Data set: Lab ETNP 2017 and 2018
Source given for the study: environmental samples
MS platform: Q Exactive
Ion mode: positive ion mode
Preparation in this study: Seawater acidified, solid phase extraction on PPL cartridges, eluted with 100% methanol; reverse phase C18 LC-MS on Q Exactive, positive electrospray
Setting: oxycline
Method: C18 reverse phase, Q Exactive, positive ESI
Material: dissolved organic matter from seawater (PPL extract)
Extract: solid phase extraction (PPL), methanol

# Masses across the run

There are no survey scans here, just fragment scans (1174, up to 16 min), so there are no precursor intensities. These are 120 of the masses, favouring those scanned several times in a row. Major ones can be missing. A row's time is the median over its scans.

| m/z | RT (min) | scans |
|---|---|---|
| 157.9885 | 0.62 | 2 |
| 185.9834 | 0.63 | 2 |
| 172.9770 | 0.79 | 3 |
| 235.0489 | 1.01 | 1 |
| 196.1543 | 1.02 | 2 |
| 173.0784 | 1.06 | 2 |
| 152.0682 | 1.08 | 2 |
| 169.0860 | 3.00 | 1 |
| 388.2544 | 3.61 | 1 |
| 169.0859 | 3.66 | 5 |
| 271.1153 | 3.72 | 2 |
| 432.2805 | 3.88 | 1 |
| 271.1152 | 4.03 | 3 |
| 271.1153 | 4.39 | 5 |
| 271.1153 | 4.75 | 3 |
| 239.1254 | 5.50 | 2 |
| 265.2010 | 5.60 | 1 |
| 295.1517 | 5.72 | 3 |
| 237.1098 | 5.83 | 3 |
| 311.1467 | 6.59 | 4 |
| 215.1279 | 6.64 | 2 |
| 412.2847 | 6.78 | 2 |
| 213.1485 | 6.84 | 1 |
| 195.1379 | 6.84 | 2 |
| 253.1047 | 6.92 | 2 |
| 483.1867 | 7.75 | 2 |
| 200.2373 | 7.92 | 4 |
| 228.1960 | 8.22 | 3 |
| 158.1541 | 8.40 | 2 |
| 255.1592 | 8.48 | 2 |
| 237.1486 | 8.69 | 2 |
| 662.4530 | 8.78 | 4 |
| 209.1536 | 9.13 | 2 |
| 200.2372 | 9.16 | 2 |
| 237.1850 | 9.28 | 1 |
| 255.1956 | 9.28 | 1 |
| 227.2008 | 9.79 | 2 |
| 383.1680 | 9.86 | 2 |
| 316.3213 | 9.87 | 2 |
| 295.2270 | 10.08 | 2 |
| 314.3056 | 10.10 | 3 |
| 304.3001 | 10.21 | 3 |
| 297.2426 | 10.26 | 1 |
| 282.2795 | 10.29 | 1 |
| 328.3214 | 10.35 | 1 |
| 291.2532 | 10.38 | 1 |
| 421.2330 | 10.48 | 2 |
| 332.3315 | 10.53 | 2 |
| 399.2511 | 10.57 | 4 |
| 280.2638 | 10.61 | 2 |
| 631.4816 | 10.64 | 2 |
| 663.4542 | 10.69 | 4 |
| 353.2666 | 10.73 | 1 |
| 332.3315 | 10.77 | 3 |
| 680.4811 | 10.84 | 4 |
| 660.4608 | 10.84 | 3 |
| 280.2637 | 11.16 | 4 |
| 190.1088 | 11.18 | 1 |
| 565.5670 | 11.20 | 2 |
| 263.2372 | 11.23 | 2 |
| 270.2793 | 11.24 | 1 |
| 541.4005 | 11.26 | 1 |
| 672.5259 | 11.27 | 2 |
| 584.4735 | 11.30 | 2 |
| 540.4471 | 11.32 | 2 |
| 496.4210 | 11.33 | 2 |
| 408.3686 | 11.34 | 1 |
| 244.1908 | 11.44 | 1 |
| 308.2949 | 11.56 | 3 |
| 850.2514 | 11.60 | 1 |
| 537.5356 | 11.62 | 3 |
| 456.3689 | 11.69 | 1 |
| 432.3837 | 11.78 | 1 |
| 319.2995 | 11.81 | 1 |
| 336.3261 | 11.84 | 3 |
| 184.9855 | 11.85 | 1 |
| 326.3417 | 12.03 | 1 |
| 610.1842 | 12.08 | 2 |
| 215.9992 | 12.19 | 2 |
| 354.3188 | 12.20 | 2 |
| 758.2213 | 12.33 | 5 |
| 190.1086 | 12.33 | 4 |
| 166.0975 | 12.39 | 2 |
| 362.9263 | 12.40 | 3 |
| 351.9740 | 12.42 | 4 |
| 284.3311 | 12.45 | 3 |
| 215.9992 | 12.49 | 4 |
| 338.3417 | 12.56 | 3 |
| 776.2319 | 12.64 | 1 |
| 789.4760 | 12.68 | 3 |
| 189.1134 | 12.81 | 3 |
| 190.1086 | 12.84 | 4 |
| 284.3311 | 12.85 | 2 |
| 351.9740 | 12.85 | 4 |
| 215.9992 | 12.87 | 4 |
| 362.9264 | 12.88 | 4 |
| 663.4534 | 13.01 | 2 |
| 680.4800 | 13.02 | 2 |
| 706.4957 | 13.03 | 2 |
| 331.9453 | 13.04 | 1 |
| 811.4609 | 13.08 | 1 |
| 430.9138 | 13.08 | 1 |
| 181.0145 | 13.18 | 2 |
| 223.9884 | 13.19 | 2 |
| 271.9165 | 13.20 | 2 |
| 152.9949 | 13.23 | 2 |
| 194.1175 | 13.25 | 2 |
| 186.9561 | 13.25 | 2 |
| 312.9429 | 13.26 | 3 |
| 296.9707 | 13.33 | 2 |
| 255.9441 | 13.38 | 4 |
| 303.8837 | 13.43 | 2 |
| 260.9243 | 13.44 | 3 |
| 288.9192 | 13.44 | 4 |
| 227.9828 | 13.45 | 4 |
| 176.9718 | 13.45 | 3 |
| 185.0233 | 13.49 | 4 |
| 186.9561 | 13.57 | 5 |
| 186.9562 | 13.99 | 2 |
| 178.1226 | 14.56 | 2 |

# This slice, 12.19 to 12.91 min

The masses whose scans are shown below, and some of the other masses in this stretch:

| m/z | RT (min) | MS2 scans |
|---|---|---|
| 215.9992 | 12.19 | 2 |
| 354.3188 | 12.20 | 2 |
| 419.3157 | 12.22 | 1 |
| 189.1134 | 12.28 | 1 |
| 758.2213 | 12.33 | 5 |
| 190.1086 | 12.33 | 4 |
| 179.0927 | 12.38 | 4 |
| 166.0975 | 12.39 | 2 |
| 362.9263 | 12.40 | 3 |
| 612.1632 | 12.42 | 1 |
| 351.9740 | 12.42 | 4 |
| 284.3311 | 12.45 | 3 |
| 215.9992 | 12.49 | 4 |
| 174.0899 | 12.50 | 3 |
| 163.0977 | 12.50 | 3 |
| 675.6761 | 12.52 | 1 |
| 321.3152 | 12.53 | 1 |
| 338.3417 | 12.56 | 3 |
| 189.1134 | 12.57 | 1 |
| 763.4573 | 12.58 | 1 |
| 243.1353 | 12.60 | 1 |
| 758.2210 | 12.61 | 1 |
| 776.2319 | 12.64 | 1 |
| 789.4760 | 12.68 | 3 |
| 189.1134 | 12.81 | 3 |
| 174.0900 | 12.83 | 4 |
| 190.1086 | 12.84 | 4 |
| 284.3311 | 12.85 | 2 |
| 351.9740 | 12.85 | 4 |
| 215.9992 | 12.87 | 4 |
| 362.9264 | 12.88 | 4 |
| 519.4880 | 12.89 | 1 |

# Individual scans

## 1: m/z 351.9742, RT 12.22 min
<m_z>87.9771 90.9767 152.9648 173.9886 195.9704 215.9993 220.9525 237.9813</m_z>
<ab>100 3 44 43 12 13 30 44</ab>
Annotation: Likely inorganic or metal-containing ion.

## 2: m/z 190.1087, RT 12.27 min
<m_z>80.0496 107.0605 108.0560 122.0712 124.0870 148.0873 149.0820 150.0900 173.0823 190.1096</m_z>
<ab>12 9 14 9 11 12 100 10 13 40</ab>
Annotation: The ion is C9H12N5+.
Annotated peaks: 190.1096 C9H12N5+ precursor; 173.0823 C9H9N4+; 149.0820 C7H9N4+; 148.0873 C8H10N3+; 124.0870 C6H10N3+; 122.0712 C6H8N3+; 108.0560 C5H6N3+; 107.0605 C6H7N2+; 80.0496 C5H6N+

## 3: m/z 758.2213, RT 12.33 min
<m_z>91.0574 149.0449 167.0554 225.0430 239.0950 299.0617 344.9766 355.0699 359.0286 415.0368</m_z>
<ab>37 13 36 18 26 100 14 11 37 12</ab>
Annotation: Likely siloxane background ion.

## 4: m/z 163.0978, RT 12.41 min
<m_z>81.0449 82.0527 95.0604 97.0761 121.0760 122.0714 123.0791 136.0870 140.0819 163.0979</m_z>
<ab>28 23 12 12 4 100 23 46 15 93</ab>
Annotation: The ion is C8H11N4+.
Annotated peaks: 163.0979 C8H11N4+ precursor; 136.0870 C7H10N3+; 123.0791 C6H9N3+•; 122.0714 C6H8N3+; 97.0761 C5H9N2+; 95.0604 C5H7N2+; 81.0449 C4H5N2+

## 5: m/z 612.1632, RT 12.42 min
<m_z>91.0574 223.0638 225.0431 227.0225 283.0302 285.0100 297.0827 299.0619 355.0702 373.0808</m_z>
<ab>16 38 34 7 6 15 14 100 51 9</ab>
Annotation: Likely siloxane background ion.

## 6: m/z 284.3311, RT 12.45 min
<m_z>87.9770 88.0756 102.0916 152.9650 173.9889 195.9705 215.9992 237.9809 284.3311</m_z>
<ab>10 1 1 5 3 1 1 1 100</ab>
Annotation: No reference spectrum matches. No formula scored well.

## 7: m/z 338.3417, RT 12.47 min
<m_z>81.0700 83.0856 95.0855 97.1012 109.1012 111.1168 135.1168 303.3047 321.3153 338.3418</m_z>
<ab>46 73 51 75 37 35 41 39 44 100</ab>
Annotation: The ion is C22H44NO+. Class: Fatty Acyls. Possibly formed in the source.
Annotated peaks: 338.3418 C22H44NO+ precursor; 321.3153 C22H41O+; 303.3047 C22H39+; 135.1168 C10H15+; 111.1168 C8H15+; 109.1012 C8H13+; 97.1012 C7H13+; 95.0855 C7H11+; 83.0856 C6H11+; 81.0700 C6H9+

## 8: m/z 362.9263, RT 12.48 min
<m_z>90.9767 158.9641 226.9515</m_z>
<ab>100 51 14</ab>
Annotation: Likely salt cluster ion.

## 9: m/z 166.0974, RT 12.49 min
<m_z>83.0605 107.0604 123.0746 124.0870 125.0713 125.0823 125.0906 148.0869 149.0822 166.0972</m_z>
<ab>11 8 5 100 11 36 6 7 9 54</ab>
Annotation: Likely formula C8H11N3O ([M+H]+, ion C8H12N3O+).
Annotated peaks: 166.0972 C8H12N3O+ precursor; 148.0869 C8H10N3+; 125.0713 C6H9N2O+; 124.0870 C6H10N3+; 107.0604 C6H7N2+; 83.0605 C4H7N2+
Structure candidates for C8H11N3O [M+H]+, most likely first: N-(2,5-dimethylpyrimidin-4-yl)acetamide, CC(=O)Nc1nc(C)ncc1C (in silico) (0.09); CC(=O)Nc1cnc(C)nc1C (in silico) (0.04); CC(=O)Nc1nc(C)cnc1C (in silico) (0.04); none of these (0.83)

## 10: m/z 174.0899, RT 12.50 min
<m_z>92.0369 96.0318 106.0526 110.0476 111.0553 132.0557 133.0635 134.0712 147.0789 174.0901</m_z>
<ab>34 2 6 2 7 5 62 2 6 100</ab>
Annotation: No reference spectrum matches. No formula scored well. Low-mass fragments fit 132.0557 C7H6N3+.

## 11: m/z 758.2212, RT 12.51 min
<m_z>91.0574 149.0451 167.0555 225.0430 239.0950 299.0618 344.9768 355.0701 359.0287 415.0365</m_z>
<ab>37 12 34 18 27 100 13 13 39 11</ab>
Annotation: Likely siloxane background ion.

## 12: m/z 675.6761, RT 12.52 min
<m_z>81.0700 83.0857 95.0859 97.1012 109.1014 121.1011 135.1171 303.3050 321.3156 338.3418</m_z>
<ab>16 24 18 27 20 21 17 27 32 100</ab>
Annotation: The ion is C44H87N2O2+. Class: Fatty Acyls.
Annotated peaks: 338.3418 C22H44NO+; 321.3156 C22H41O+; 303.3050 C22H39+; 135.1171 C10H15+; 121.1011 C9H13+; 109.1014 C8H13+; 97.1012 C7H13+; 95.0859 C7H11+; 83.0857 C6H11+; 81.0700 C6H9+

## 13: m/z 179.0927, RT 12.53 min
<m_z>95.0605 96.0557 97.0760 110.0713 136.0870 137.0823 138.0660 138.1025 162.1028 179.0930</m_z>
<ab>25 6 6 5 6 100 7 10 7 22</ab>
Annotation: Likely formula C8H10N4O ([M+H]+, ion C8H11N4O+).
Annotated peaks: 179.0930 C8H11N4O+ precursor; 138.0660 C6H8N3O+; 137.0823 C6H9N4+; 136.0870 C7H10N3+; 110.0713 C5H8N3+; 97.0760 C5H9N2+; 96.0557 C4H6N3+; 95.0605 C5H7N2+

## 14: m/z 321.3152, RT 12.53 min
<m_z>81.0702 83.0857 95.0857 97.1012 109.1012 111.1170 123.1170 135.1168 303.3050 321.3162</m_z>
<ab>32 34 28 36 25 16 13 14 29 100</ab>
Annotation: The ion is C22H41O+. Class: Fatty Acyls. Possibly formed in the source.
Annotated peaks: 321.3162 C22H41O+ precursor; 303.3050 C22H39+; 135.1168 C10H15+; 123.1170 C9H15+; 111.1170 C8H15+; 109.1012 C8H13+; 97.1012 C7H13+; 95.0857 C7H11+; 83.0857 C6H11+; 81.0702 C6H9+

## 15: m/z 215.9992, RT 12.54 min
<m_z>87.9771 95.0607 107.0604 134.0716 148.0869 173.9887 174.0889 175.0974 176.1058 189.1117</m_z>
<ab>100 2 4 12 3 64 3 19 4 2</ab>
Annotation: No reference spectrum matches. No formula scored well. Precursor loses C2H2O to 173.9887.

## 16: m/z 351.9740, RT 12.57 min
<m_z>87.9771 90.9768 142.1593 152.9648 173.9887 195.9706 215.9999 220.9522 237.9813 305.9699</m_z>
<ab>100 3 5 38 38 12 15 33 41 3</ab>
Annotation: Likely inorganic or metal-containing ion.

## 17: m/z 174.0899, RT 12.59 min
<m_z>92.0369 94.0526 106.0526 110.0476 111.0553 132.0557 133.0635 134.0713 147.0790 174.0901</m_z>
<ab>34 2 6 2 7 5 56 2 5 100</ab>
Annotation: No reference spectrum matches. No formula scored well. Low-mass fragments fit 132.0557 C7H6N3+.

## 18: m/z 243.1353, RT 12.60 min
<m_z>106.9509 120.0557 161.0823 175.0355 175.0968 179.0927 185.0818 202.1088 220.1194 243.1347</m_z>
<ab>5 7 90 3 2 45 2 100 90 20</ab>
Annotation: The ion is C12H15N6+. This ion alone may not settle the call.
Annotated peaks: 243.1347 C12H15N6+ precursor; 202.1088 C10H12N5+; 161.0823 C8H9N4+; 120.0557 C6H6N3+

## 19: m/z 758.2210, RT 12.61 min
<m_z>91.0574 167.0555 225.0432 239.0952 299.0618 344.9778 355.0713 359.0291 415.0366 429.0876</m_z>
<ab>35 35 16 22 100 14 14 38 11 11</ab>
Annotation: Likely siloxane background ion.

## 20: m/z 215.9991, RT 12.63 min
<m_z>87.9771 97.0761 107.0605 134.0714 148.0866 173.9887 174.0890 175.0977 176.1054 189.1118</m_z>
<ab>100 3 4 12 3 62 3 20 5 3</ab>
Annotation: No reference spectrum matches. No formula scored well. Precursor loses C2H2O to 173.9887.

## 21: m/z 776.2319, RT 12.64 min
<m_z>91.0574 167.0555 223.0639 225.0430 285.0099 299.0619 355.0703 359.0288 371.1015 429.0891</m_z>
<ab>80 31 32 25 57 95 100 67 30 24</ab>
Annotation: Likely siloxane background ion.

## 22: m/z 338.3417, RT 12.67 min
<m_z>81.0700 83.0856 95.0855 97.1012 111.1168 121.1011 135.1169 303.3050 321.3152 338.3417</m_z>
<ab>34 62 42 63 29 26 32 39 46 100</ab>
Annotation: Likely formula C22H43NO ([M+H]+, ion C22H44NO+). Class: Fatty Acyls.
Annotated peaks: 338.3417 C22H44NO+ precursor; 321.3152 C22H41O+; 303.3050 C22H39+; 135.1169 C10H15+; 121.1011 C9H13+; 111.1168 C8H15+; 97.1012 C7H13+; 95.0855 C7H11+; 83.0856 C6H11+; 81.0700 C6H9+

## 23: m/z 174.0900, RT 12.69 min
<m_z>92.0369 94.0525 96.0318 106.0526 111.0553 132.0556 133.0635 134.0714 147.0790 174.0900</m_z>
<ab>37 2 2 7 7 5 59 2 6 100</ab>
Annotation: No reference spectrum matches. No formula scored well. Precursor loses HCN to 147.0790. Low-mass fragments fit 132.0556 C7H6N3+.

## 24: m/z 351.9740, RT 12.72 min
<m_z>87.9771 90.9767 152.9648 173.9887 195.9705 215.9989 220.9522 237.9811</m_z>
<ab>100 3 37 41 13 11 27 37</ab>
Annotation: Likely inorganic or metal-containing ion.

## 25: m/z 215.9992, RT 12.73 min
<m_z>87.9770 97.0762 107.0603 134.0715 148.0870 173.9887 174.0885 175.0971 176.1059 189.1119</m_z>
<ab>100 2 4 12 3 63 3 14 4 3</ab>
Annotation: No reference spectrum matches. No formula scored well. Precursor loses C2H2O to 173.9887.

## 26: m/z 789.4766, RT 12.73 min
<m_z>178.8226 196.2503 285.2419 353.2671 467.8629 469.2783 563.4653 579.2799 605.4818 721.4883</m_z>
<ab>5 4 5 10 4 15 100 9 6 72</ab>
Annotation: Ion formula probably C39H74NaO12S+. This ion alone may not settle the call.
Annotated peaks: 605.4818 C34H69O6S+; 579.2799 C25H48NaO11S+; 469.2783 C23H42NaO8+; 353.2671 C19H38NaO4+; 285.2419 C17H33O3+

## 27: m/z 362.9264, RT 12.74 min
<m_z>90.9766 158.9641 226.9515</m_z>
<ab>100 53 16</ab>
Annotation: Likely salt cluster ion.

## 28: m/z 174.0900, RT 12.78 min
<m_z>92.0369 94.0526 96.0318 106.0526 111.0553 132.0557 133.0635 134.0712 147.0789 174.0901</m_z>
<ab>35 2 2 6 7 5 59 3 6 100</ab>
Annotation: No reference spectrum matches. No formula scored well. Precursor loses HCN to 147.0789. Low-mass fragments fit 132.0557 C7H6N3+.

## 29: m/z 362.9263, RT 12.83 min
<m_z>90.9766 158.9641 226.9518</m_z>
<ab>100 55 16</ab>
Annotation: Likely salt cluster ion.

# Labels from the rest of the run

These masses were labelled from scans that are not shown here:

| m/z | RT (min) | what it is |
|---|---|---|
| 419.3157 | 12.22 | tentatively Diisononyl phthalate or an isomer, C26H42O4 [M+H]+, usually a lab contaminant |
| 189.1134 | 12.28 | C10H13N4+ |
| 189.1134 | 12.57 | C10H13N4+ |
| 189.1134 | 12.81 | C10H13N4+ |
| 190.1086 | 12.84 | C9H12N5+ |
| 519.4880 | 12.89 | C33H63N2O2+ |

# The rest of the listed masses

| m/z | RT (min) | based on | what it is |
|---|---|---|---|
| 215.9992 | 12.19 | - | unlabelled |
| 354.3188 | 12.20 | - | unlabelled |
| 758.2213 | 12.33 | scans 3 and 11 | probably a siloxane background ion |
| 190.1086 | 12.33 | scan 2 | C9H12N5+ |
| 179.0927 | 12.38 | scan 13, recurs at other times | probably C8H10N4O [M+H]+ (perhaps background, or a peak's tail) |
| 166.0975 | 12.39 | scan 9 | probably C8H11N3O [M+H]+ |
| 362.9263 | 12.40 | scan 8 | probably a salt cluster ion |
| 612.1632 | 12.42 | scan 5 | probably a siloxane background ion |
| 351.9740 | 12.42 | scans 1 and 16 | probably an inorganic or metal-containing ion |
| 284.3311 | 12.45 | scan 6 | unlabelled |
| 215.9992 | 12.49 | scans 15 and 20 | unlabelled |
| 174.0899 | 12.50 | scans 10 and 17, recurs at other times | unlabelled (perhaps background, or a peak's tail) |
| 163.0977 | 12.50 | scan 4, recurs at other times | C8H11N4+ (perhaps background, or a peak's tail) |
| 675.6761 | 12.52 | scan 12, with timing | probably [2M+H]+ of the molecule that gives 338.3417 (C22H43NO) |
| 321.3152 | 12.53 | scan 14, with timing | probably [M+H-NH3]+ of the molecule that gives 338.3417 (C22H43NO) |
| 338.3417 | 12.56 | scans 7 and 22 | probably C22H43NO [M+H]+ |
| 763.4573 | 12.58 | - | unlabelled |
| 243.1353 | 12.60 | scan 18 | probably C12H15N6+ |
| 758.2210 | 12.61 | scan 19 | probably a siloxane background ion |
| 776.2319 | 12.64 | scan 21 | probably a siloxane background ion |
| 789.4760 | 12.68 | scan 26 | tentatively C39H74NaO12S+ |
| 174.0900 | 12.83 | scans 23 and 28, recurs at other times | unlabelled (perhaps background, or a peak's tail) |
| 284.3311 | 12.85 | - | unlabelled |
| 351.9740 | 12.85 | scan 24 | probably an inorganic or metal-containing ion |
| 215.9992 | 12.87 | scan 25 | unlabelled |
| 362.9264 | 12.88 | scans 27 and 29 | probably a salt cluster ion |

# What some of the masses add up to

- At 12.56 min, 3 masses probably come from one molecule, C22H43NO: 338.3417 [M+H]+, 675.6761 [2M+H]+ and 321.3152 [M+H-NH3]+.